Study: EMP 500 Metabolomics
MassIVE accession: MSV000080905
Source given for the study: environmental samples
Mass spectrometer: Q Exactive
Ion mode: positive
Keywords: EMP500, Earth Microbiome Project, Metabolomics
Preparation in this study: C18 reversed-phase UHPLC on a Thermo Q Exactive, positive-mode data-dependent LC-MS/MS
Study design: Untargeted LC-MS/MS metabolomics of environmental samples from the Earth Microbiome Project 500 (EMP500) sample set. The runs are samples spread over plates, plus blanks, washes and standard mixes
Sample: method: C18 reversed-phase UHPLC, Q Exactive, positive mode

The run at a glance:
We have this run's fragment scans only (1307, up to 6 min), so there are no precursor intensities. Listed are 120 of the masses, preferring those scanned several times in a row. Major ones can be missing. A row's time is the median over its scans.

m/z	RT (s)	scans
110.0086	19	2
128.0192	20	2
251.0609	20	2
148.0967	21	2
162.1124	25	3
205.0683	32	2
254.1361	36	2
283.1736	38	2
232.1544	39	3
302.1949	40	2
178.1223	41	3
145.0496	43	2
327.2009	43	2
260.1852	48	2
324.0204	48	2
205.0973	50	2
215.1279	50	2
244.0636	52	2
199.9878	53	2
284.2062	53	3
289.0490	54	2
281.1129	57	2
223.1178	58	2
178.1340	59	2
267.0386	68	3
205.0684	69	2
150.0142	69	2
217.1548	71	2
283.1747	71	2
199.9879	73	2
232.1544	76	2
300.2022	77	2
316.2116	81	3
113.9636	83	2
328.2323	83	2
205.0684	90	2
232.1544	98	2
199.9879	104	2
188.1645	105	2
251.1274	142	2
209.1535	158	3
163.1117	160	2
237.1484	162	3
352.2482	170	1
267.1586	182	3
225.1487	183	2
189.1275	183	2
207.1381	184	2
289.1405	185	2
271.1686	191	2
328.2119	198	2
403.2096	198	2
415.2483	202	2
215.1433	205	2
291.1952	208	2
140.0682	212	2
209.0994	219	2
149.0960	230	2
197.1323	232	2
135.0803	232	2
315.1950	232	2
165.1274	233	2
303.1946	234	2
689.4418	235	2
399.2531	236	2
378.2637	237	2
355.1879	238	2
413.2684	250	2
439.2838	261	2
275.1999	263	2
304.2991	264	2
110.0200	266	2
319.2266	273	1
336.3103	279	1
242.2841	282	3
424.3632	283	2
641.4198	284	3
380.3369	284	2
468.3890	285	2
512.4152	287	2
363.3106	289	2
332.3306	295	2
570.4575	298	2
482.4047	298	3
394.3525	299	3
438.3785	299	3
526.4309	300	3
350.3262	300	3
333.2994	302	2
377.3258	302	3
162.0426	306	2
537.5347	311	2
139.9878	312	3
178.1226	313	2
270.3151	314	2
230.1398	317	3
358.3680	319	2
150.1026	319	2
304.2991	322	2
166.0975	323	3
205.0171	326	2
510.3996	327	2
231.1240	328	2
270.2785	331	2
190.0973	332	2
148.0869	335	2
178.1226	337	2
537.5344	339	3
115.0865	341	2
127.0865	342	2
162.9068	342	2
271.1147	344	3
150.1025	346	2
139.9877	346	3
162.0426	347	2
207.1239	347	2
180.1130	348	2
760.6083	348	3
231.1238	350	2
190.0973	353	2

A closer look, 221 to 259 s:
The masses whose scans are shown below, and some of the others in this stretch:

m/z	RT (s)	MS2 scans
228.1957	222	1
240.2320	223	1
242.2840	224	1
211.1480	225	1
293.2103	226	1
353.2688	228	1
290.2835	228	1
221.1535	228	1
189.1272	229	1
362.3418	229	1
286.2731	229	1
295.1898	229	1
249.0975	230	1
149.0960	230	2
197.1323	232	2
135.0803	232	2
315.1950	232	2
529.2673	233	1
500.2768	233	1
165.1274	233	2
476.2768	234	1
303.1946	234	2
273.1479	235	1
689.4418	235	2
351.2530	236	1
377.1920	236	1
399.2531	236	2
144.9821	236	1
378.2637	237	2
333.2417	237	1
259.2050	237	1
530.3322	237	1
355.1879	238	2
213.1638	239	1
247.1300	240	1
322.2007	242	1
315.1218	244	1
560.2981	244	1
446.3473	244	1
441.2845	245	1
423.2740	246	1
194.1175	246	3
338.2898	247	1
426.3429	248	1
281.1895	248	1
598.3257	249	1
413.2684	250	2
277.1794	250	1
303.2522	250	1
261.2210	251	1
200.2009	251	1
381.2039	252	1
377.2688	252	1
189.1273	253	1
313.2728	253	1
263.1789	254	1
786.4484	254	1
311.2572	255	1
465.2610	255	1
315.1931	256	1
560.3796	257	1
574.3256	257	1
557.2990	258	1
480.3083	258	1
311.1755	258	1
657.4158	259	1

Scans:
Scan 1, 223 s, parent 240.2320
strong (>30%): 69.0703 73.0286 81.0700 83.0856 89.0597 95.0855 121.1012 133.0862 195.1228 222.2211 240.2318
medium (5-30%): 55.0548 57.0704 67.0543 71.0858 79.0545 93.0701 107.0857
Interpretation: The ion is C15H30NO+.
Assigned peaks:
  240.2318 C15H30NO+ precursor
  222.2211 C15H28N+ (loss of H2O)
  121.1012 C9H13+
  107.0857 C8H11+
  95.0855 C7H11+ (loss of C8H19NO)
  93.0701 C7H9+
  83.0856 C6H11+ (loss of C9H19NO)
  81.0700 C6H9+ (loss of C9H21NO)
  79.0545 C6H7+
  71.0858 C5H11+ (loss of C10H19NO)
  69.0703 C5H9+ (loss of C10H21NO)
  67.0543 C5H7+ (loss of C10H23NO)
  57.0704 C4H9+ (loss of C11H21NO)
  55.0548 C4H7+ (loss of C11H23NO)

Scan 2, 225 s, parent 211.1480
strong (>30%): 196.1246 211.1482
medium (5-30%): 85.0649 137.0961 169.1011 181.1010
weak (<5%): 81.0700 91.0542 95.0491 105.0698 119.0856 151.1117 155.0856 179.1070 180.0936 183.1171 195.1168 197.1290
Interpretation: The ion is C16H19+.
Assigned peaks:
  211.1482 C16H19+ precursor
  196.1246 C15H16+•
  195.1168 C15H15+ (loss of CH4)
  183.1171 C14H15+ (loss of C2H4)
  181.1010 C14H13+ (loss of C2H6)
  169.1011 C13H13+ (loss of C3H6)
  155.0856 C12H11+ (loss of C4H8)
  119.0856 C9H11+ (loss of C7H8)
  105.0698 C8H9+ (loss of C8H10)
  91.0542 C7H7+ (loss of C9H12)
  81.0700 C6H9+ (loss of C10H10)

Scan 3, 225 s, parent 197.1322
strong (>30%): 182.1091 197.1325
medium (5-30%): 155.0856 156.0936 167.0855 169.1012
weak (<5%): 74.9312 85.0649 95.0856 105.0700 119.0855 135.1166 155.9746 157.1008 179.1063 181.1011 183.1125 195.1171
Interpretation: The ion is C15H17+.
Assigned peaks:
  197.1325 C15H17+ precursor
  182.1091 C14H14+•
  181.1011 C14H13+ (loss of CH4)
  169.1012 C13H13+ (loss of C2H4)
  167.0855 C13H11+ (loss of C2H6)
  157.1008 C12H13+ (loss of C3H4)
  156.0936 C12H12+•
  155.0856 C12H11+ (loss of C3H6)
  119.0855 C9H11+ (loss of C6H6)
  105.0700 C8H9+ (loss of C7H8)
  95.0856 C7H11+ (loss of C8H6)

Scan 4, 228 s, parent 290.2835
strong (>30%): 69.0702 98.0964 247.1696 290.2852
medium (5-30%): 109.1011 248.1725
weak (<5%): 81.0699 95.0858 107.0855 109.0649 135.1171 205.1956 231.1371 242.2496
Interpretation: The ion is C20H36N+.
Assigned peaks:
  290.2852 C20H36N+ precursor
  205.1956 C15H25+ (loss of C5H11N)
  135.1171 C10H15+ (loss of C10H21N)
  109.1011 C8H13+ (loss of C12H23N)
  107.0855 C8H11+ (loss of C12H25N)
  98.0964 C6H12N+ (loss of C14H24)
  95.0858 C7H11+ (loss of C13H25N)
  81.0699 C6H9+
  69.0702 C5H9+

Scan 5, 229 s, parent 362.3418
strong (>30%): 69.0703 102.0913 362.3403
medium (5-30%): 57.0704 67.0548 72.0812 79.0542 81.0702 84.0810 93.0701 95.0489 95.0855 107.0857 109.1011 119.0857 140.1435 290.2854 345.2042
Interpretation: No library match. Formula candidates: C24H44NO+ 0.90. Top candidate: [M+H]+ of C24H43NO. If C24H44NO+: fragments: 290.2854 C20H36N+, 140.1435 C9H18N+, 119.0857 C9H11+, 109.1011 C8H13+, 107.0857 C8H11+, 102.0913 C5H12NO+, 95.0855 C7H11+, 95.0489 C6H7O+, 93.0701 C7H9+, 84.0810 C5H10N+, 81.0702 C6H9+, 79.0542 C6H7+, 72.0812 C4H10N+, 69.0703 C5H9+, 67.0548 C5H7+, 57.0704 C4H9+.

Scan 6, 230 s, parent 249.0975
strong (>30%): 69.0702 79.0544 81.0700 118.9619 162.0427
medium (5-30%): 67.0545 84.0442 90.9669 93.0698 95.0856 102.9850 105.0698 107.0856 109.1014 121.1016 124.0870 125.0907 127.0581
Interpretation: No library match. Formula candidates: C11H13N4O3+ 0.60. Top candidate: [M+H]+ of C11H12N4O3. If C11H13N4O3+: assigned product ions: 124.0870 C6H10N3+, 121.1016 C9H13+, 109.1014 C8H13+, 107.0856 C8H11+, 105.0698 C8H9+, 95.0856 C7H11+, 93.0698 C7H9+, 84.0442 C4H6NO+, 81.0700 C6H9+, 79.0544 C6H7+, 69.0702 C5H9+, 67.0545 C5H7+.

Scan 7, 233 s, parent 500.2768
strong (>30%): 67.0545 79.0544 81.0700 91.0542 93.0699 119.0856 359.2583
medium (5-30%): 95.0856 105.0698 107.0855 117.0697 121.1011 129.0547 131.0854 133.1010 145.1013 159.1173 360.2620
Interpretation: LPE 20:5, C25H42NO7P, [M+H]+; lysophosphatidylethanolamine by its class-specific fragments. Double-bond position and branching are not determined.
Assigned peaks:
  359.2583 C23H35O3+ (loss of C2H8NO4P)
  159.1173 C12H15+
  145.1013 C11H13+
  133.1010 C10H13+
  131.0854 C10H11+
  129.0547 C6H9O3+
  121.1011 C9H13+
  119.0856 C9H11+
  117.0697 C9H9+
  107.0855 C8H11+
  105.0698 C8H9+
  95.0856 C7H11+
  93.0699 C7H9+
  91.0542 C7H7+
  81.0700 C6H9+
  79.0544 C6H7+
  67.0545 C5H7+

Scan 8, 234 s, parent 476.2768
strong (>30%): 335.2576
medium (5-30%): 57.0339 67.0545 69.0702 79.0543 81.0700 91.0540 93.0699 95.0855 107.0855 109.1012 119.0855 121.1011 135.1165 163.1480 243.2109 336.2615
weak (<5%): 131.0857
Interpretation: Level 3: LPE 18:3 | C23H42NO7P | [M+H]+.
Assigned peaks:
  335.2576 C21H35O3+ (loss of C2H8NO4P)
  243.2109 C18H27+
  163.1480 C12H19+
  135.1165 C10H15+
  131.0857 C10H11+
  121.1011 C9H13+
  119.0855 C9H11+
  109.1012 C8H13+
  107.0855 C8H11+
  95.0855 C7H11+
  93.0699 C7H9+
  91.0540 C7H7+
  81.0700 C6H9+
  79.0543 C6H7+
  69.0702 C5H9+
  67.0545 C5H7+
  57.0339 C3H5O+

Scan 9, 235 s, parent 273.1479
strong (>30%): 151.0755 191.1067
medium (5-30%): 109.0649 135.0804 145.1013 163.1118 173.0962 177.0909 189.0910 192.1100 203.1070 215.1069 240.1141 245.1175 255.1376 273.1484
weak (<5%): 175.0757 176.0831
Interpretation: The ion is C17H21O3+.
Assigned peaks:
  273.1484 C17H21O3+ precursor
  255.1376 C17H19O2+ (loss of H2O)
  245.1175 C15H17O3+ (loss of C2H4)
  215.1069 C14H15O2+ (loss of C3H6O)
  203.1070 C13H15O2+ (loss of C4H6O)
  191.1067 C12H15O2+ (loss of C5H6O)
  189.0910 C12H13O2+ (loss of C5H8O)
  177.0909 C11H13O2+ (loss of C6H8O)
  175.0757 C11H11O2+ (loss of C6H10O)
  173.0962 C12H13O+ (loss of C5H8O2)
  163.1118 C11H15O+ (loss of C6H6O2)
  151.0755 C9H11O2+ (loss of C8H10O)
  145.1013 C11H13+ (loss of C6H8O3)
  135.0804 C9H11O+ (loss of C8H10O2)
  109.0649 C7H9O+ (loss of C10H12O2)

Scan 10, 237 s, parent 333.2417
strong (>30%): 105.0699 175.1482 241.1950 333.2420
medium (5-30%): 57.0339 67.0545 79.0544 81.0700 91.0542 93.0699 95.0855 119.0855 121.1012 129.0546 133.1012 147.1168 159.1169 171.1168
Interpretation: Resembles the [M+H]+ spectrum of *OCC1CO1 with * = one 20:4 acyl chain (m/z 361.2737); the precursor differs by -C2H4. 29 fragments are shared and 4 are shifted. So [M+H]+ of C21H32O3. Likely change: C2H4 fewer (chain two carbons shorter). The link is tentative.
Assigned peaks:
  333.2420 C21H33O3+ precursor
  241.1950 C18H25+ (loss of C3H8O3)
  175.1482 C13H19+ (loss of C8H14O3)
  171.1168 C13H15+ (loss of C8H18O3)
  159.1169 C12H15+ (loss of C9H18O3)
  147.1168 C11H15+ (loss of C10H18O3)
  133.1012 C10H13+
  129.0546 C6H9O3+
  121.1012 C9H13+
  119.0855 C9H11+
  105.0699 C8H9+
  95.0855 C7H11+
  93.0699 C7H9+
  91.0542 C7H7+
  81.0700 C6H9+
  79.0544 C6H7+
  67.0545 C5H7+
  57.0339 C3H5O+

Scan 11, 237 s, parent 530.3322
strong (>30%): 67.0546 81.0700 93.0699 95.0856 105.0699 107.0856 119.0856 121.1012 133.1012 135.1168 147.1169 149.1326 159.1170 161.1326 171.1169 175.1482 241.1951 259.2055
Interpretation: Likely formula C27H44O9 ([M+NH4]+, ion C27H48NO9+).
Assigned peaks:
  259.2055 C18H27O+
  241.1951 C18H25+
  175.1482 C13H19+
  171.1169 C13H15+
  161.1326 C12H17+
  159.1170 C12H15+
  149.1326 C11H17+
  147.1169 C11H15+
  135.1168 C10H15+
  133.1012 C10H13+
  121.1012 C9H13+
  119.0856 C9H11+
  107.0856 C8H11+
  105.0699 C8H9+
  95.0856 C7H11+
  93.0699 C7H9+
  81.0700 C6H9+
  67.0546 C5H7+

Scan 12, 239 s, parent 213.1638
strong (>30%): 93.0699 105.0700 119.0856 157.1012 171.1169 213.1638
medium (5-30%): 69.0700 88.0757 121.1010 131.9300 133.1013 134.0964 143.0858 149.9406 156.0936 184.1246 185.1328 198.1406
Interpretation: The ion is C16H21+.
Assigned peaks:
  213.1638 C16H21+ precursor
  198.1406 C15H18+•
  185.1328 C14H17+ (loss of C2H4)
  184.1246 C14H16+•
  171.1169 C13H15+ (loss of C3H6)
  157.1012 C12H13+ (loss of C4H8)
  156.0936 C12H12+•
  143.0858 C11H11+ (loss of C5H10)
  133.1013 C10H13+ (loss of C6H8)
  121.1010 C9H13+ (loss of C7H8)
  119.0856 C9H11+ (loss of C7H10)
  105.0700 C8H9+ (loss of C8H12)
  93.0699 C7H9+ (loss of C9H12)
  69.0700 C5H9+ (loss of C11H12)

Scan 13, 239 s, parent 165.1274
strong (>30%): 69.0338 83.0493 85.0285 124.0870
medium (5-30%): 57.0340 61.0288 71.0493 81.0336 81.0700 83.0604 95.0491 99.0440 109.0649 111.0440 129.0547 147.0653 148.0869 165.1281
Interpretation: The ion is C11H17O+.
Assigned peaks:
  165.1281 C11H17O+ precursor
  109.0649 C7H9O+ (loss of C4H8)
  95.0491 C6H7O+ (loss of C5H10)
  83.0493 C5H7O+ (loss of C6H10)
  81.0700 C6H9+ (loss of C5H8O)
  81.0336 C5H5O+ (loss of C6H12)
  71.0493 C4H7O+ (loss of C7H10)
  69.0338 C4H5O+ (loss of C7H12)
  57.0340 C3H5O+ (loss of C8H12)

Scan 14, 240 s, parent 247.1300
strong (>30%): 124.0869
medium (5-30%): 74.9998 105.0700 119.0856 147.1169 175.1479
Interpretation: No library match. Formula candidates: C11H15N6O+ 0.18. Fragments with one fitting formula: 147.1169 C11H15+, 124.0869 C6H10N3+, 119.0856 C9H11+, 105.0700 C8H9+.

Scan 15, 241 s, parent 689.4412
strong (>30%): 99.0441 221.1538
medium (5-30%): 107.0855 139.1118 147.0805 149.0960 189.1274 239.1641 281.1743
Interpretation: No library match. Formula candidates: C43H61O7+ 0.69. Top candidate: [M+H]+ of C43H60O7. If C43H61O7+: assigned product ions: 281.1743 C16H25O4+, 239.1641 C14H23O3+, 221.1538 C14H21O2+, 189.1274 C13H17O+, 149.0960 C10H13O+, 147.0805 C10H11O+, 139.1118 C9H15O+, 107.0855 C8H11+, 99.0441 C5H7O2+.

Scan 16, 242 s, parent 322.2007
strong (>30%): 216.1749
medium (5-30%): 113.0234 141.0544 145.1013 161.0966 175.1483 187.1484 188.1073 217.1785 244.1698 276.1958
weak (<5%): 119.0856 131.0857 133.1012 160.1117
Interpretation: Ion formula probably C18H28NO4+.
Assigned peaks:
  276.1958 C17H26NO2+ (loss of CH2O2)
  244.1698 C16H22NO+ (loss of C2H6O3)
  216.1749 C15H22N+ (loss of C3H6O4)
  188.1073 C12H14NO+ (loss of C6H14O3)
  187.1484 C14H19+ (loss of C4H9NO4)
  175.1483 C13H19+ (loss of C5H9NO4)
  161.0966 C11H13O+ (loss of C7H15NO3)
  160.1117 C11H14N+ (loss of C7H14O4)
  145.1013 C11H13+ (loss of C7H15NO4)
  141.0544 C7H9O3+ (loss of C11H19NO)
  133.1012 C10H13+ (loss of C8H15NO4)
  131.0857 C10H11+ (loss of C8H17NO4)
  119.0856 C9H11+
  113.0234 C5H5O3+
Ranked candidates for C18H27NO4 [M+H]+:
  CC(=O)OC1CCN2CCCC3C(=O)CC4CC(C)CC32C41O: 9%
  CC(=O)OC1CC2C(O)C(C)C34CCN5CCCC1C5(C3)C24O: 5%
  none of these: 86%

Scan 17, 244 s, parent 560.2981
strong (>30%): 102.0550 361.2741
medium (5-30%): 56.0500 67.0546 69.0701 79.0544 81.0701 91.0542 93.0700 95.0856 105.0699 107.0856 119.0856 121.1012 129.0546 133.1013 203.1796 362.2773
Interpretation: Likely formula C27H46NO9P ([M+H]+, ion C27H47NO9P+).
Assigned peaks:
  361.2741 C23H37O3+ (loss of C4H10NO6P)
  203.1796 C15H23+
  133.1013 C10H13+
  129.0546 C6H9O3+
  121.1012 C9H13+
  119.0856 C9H11+
  107.0856 C8H11+
  105.0699 C8H9+
  102.0550 C4H8NO2+
  95.0856 C7H11+
  93.0700 C7H9+
  91.0542 C7H7+
  81.0701 C6H9+
  79.0544 C6H7+
  69.0701 C5H9+
  67.0546 C5H7+
  56.0500 C3H6N+

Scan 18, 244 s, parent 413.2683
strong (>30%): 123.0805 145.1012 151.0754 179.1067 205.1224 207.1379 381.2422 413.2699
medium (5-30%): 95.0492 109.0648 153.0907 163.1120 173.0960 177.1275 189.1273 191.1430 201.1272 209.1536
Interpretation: The ion is C26H37O4+.
Assigned peaks:
  413.2699 C26H37O4+ precursor
  381.2422 C25H33O3+ (loss of CH4O)
  209.1536 C13H21O2+
  207.1379 C13H19O2+
  205.1224 C13H17O2+
  201.1272 C14H17O+
  191.1430 C13H19O+
  189.1273 C13H17O+
  179.1067 C11H15O2+
  177.1275 C12H17O+
  173.0960 C12H13O+
  163.1120 C11H15O+
  153.0907 C9H13O2+
  151.0754 C9H11O2+
  145.1012 C11H13+
  123.0805 C8H11O+
  109.0648 C7H9O+
  95.0492 C6H7O+

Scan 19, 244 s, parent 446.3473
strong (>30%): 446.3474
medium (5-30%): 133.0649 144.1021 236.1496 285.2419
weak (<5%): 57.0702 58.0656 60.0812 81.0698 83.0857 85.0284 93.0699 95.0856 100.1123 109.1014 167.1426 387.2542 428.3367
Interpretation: Lipid: LDGTS 14:0 (C24H47NO6, [M+H]+).
Assigned peaks:
  446.3474 C24H48NO6+ precursor
  428.3367 C24H46NO5+ (loss of H2O)
  285.2419 C17H33O3+ (loss of C7H15NO3)
  236.1496 C10H22NO5+
  167.1426 C11H19O+
  144.1021 C7H14NO2+
  133.0649 C9H9O+
  109.1014 C8H13+
  100.1123 C6H14N+
  95.0856 C7H11+
  93.0699 C7H9+
  85.0284 C4H5O2+
  83.0857 C6H11+
  81.0698 C6H9+
  58.0656 C3H8N+
  57.0702 C4H9+

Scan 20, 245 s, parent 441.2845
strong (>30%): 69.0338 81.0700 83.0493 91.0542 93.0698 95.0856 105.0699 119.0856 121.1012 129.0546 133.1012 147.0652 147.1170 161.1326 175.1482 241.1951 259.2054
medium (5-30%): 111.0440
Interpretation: A weak lead: FA 18:4 ester of mannitol, C24H40O7, [M+H]+.
Assigned peaks:
  259.2054 C18H27O+ (loss of C6H14O6)
  241.1951 C18H25+
  175.1482 C13H19+
  161.1326 C12H17+
  147.1170 C11H15+
  147.0652 C6H11O4+
  133.1012 C10H13+
  129.0546 C6H9O3+
  121.1012 C9H13+
  119.0856 C9H11+
  111.0440 C6H7O2+
  105.0699 C8H9+
  95.0856 C7H11+
  93.0698 C7H9+
  91.0542 C7H7+
  83.0493 C5H7O+
  81.0700 C6H9+
  69.0338 C4H5O+

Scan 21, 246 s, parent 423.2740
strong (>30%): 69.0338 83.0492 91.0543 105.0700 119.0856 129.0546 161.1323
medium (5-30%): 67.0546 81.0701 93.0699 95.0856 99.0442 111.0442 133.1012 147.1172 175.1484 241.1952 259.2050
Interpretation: Elutes with scan 20, and together they fit one molecule, C24H40O7, as [M+H]+ there and [M+H-H2O]+ here. That would make the ion C24H39O6+.
Assigned peaks:
  259.2050 C18H27O+ (loss of C6H12O5)
  241.1952 C18H25+ (loss of C6H14O6)
  175.1484 C13H19+
  161.1323 C12H17+
  147.1172 C11H15+
  133.1012 C10H13+
  129.0546 C6H9O3+
  119.0856 C9H11+
  111.0442 C6H7O2+
  105.0700 C8H9+
  99.0442 C5H7O2+
  95.0856 C7H11+
  93.0699 C7H9+
  91.0543 C7H7+
  83.0492 C5H7O+
  81.0701 C6H9+
  69.0338 C4H5O+
  67.0546 C5H7+

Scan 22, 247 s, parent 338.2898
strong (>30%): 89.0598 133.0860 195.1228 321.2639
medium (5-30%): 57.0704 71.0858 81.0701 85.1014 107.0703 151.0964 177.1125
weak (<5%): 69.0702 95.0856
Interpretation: Likely formula C17H36O5 ([M+NH4]+, ion C17H40NO5+).
Assigned peaks:
  321.2639 C17H37O5+ (loss of NH3)
  195.1228 C8H19O5+ (loss of C9H21N)
  151.0964 C6H15O4+ (loss of C11H25NO)
  107.0703 C4H11O3+
  95.0856 C7H11+
  85.1014 C6H13+
  81.0701 C6H9+
  71.0858 C5H11+
  69.0702 C5H9+
  57.0704 C4H9+
Ranked candidates for C17H36O5 [M+NH4]+:
  2-[2-[2-(2-nonoxyethoxy)ethoxy]ethoxy]ethanol, CCCCCCCCCOCCOCCOCCOCCO: 29%
  2-[2-[2-[2-(7-methyloctoxy)ethoxy]ethoxy]ethoxy]ethanol, CC(C)CCCCCCOCCOCCOCCOCCO: 18%
  2-[2-[2-[2-(6-methyloctoxy)ethoxy]ethoxy]ethoxy]ethanol, CCC(C)CCCCCOCCOCCOCCOCCO: 9%
  none of these: 44%

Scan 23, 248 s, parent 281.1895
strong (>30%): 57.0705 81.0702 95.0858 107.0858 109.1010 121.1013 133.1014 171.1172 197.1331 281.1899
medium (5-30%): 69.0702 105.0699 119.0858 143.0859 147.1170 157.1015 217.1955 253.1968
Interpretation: The ion is C20H25O+.
Assigned peaks:
  281.1899 C20H25O+ precursor
  197.1331 C15H17+ (loss of C5H8O)
  171.1172 C13H15+ (loss of C7H10O)
  157.1015 C12H13+ (loss of C8H12O)
  147.1170 C11H15+ (loss of C9H10O)
  143.0859 C11H11+ (loss of C9H14O)
  133.1014 C10H13+ (loss of C10H12O)
  121.1013 C9H13+ (loss of C11H12O)
  119.0858 C9H11+ (loss of C11H14O)
  109.1010 C8H13+ (loss of C12H12O)
  107.0858 C8H11+ (loss of C12H14O)
  105.0699 C8H9+ (loss of C12H16O)
  95.0858 C7H11+ (loss of C13H14O)
  81.0702 C6H9+
  69.0702 C5H9+
  57.0705 C4H9+

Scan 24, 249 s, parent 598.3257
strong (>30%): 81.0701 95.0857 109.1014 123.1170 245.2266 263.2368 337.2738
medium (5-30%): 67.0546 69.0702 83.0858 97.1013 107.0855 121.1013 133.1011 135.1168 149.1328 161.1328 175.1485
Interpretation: A weak lead: SQMG 18:2, C27H48O11S, [M+NH4]+.
Assigned peaks:
  337.2738 C21H37O3+
  263.2368 C18H31O+
  245.2266 C18H29+
  175.1485 C13H19+
  161.1328 C12H17+
  149.1328 C11H17+
  135.1168 C10H15+
  133.1011 C10H13+
  123.1170 C9H15+
  121.1013 C9H13+
  109.1014 C8H13+
  107.0855 C8H11+
  97.1013 C7H13+
  95.0857 C7H11+
  83.0858 C6H11+
  81.0701 C6H9+
  69.0702 C5H9+
  67.0546 C5H7+

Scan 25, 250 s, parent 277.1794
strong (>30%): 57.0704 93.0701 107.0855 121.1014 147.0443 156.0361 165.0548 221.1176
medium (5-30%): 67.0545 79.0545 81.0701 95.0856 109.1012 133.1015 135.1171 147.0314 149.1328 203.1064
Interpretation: Ion formula probably C17H25O3+. This scan alone may not settle the call.
Assigned peaks:
  221.1176 C13H17O3+ (loss of C4H8)
  203.1064 C13H15O2+ (loss of C4H10O)
  165.0548 C9H9O3+ (loss of C8H16)
  149.1328 C11H17+ (loss of C6H8O3)
  147.0443 C9H7O2+ (loss of C8H18O)
  135.1171 C10H15+ (loss of C7H10O3)
  133.1015 C10H13+ (loss of C7H12O3)
  121.1014 C9H13+ (loss of C8H12O3)
  109.1012 C8H13+ (loss of C9H12O3)
  107.0855 C8H11+ (loss of C9H14O3)
  95.0856 C7H11+ (loss of C10H14O3)
  93.0701 C7H9+ (loss of C10H16O3)
  81.0701 C6H9+ (loss of C11H16O3)
  79.0545 C6H7+ (loss of C11H18O3)
  67.0545 C5H7+
  57.0704 C4H9+

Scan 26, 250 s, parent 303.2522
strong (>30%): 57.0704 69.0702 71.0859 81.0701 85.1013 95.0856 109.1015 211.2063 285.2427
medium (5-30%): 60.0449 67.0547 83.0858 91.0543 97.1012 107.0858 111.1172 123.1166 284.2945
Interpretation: Lipid MG 14:0 (C17H34O4, [M+H]+), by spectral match.
Assigned peaks:
  285.2427 C17H33O3+ (loss of H2O)
  211.2063 C14H27O+ (loss of C3H8O3)
  123.1166 C9H15+
  111.1172 C8H15+ (loss of C9H20O4)
  109.1015 C8H13+
  97.1012 C7H13+
  95.0856 C7H11+
  85.1013 C6H13+
  83.0858 C6H11+
  81.0701 C6H9+
  71.0859 C5H11+
  69.0702 C5H9+
  67.0547 C5H7+
  57.0704 C4H9+

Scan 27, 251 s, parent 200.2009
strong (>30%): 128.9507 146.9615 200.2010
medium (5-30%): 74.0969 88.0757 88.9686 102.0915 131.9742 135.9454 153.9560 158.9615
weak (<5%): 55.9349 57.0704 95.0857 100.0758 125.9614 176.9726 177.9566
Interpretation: Likely formula C12H25NO ([M+H]+, ion C12H26NO+). Much of the strong signal is not assigned to this ion.

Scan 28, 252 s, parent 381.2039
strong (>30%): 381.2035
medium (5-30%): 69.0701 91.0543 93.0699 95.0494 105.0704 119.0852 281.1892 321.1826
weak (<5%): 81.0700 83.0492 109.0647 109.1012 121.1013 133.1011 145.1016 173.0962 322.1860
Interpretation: Likely formula C22H30O4 ([M+Na]+, ion C22H30NaO4+).
Assigned peaks:
  381.2035 C22H30NaO4+ precursor
  321.1826 C20H26NaO2+ (loss of C2H4O2)
  281.1892 C20H25O+ (loss of C2H5NaO3)
  173.0962 C12H13O+
  145.1016 C11H13+
  133.1011 C10H13+
  121.1013 C9H13+
  119.0852 C9H11+
  109.1012 C8H13+
  109.0647 C7H9O+
  105.0704 C8H9+
  95.0494 C6H7O+
  93.0699 C7H9+
  91.0543 C7H7+
  83.0492 C5H7O+
  81.0700 C6H9+
  69.0701 C5H9+

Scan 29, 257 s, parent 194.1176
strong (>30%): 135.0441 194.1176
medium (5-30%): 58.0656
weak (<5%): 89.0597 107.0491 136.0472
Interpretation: [M]+ of C11H16NO2; best candidate, uncertain: (4-carboxyphenyl)methyl-trimethylazanium, C[N+](C)(C)Cc1ccc(C(=O)O)cc1.
Assigned peaks:
  194.1176 C11H16NO2+ precursor
  135.0441 C8H7O2+ (loss of C3H9N)
  107.0491 C7H7O+ (loss of C4H9NO)
  58.0656 C3H8N+ (loss of C8H8O2)
Ranked candidates for C11H16NO2 [M]+:
  (4-carboxyphenyl)methyl-trimethylazanium, C[N+](C)(C)Cc1ccc(C(=O)O)cc1: 58%
  (3-carboxyphenyl)methyl-trimethylazanium, C[N+](C)(C)Cc1cccc(C(=O)O)c1: 6%
  none of these: 36%

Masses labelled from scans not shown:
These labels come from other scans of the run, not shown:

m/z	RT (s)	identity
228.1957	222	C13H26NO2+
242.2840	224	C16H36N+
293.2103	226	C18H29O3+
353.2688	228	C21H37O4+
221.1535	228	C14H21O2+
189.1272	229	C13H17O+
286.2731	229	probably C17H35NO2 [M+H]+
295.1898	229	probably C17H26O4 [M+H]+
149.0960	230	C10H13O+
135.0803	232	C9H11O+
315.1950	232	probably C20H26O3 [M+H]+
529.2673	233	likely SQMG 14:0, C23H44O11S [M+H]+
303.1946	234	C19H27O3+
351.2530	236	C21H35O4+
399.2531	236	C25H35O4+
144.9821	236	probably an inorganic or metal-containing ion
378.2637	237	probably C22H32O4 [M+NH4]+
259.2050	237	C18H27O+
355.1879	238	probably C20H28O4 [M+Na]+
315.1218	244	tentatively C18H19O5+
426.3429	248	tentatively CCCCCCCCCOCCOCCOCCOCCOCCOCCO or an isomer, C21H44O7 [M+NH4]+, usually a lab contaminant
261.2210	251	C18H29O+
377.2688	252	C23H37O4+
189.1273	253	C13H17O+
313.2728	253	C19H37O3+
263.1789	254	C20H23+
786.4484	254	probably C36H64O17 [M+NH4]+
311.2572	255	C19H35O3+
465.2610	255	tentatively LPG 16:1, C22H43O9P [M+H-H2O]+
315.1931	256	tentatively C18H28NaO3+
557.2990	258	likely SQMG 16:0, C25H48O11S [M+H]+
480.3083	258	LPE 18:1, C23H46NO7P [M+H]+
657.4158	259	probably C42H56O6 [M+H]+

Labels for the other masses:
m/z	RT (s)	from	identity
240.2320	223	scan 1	C15H30NO+
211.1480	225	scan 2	C16H19+
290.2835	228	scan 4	C20H36N+
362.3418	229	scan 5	unknown
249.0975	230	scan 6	unknown
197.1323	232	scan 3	C15H17+
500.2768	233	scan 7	LPE 20:5, C25H42NO7P [M+H]+
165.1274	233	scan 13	C11H17O+
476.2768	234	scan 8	LPE 18:3, C23H42NO7P [M+H]+
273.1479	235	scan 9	C17H21O3+
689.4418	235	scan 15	unknown
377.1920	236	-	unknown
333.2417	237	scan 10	probably C21H32O3 [M+H]+
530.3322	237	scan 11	probably C27H44O9 [M+NH4]+
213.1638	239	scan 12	C16H21+
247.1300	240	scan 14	unknown
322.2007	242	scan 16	tentatively C18H28NO4+
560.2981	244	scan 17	probably C27H46NO9P [M+H]+
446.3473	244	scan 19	LDGTS 14:0, C24H47NO6 [M+H]+
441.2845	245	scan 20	tentatively FA 18:4 ester of mannitol, C24H40O7 [M+H]+
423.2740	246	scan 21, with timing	probably [M+H-H2O]+ of the molecule that gives 441.2845 (tentatively FA 18:4 ester of mannitol)
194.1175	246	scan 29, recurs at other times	tentatively (4-carboxyphenyl)methyl-trimethylazanium, C11H16NO2 [M]+, usually a lab contaminant (perhaps background, or a peak's tail)
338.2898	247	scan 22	probably C17H36O5 [M+NH4]+
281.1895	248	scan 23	C20H25O+
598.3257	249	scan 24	tentatively SQMG 18:2, C27H48O11S [M+NH4]+
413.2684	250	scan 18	C26H37O4+
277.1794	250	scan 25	tentatively C17H25O3+
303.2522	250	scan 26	putatively MG 14:0, C17H34O4 [M+H]+
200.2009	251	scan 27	probably C12H25NO [M+H]+ (the spectrum may be mixed)
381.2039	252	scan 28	probably C22H30O4 [M+Na]+
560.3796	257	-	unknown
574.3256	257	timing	probably [M+NH4]+ of the molecule that gives 557.2990 (likely SQMG 16:0)
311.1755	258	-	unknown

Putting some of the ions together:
- At 245 s, 2 masses probably come from one molecule, tentatively FA 18:4 ester of mannitol (C24H40O7): 441.2845 [M+H]+ and 423.2740 [M+H-H2O]+.
- At 258 s, 2 masses probably come from one molecule, likely SQMG 16:0 (C25H48O11S): 557.2990 [M+H]+ and 574.3256 [M+NH4]+.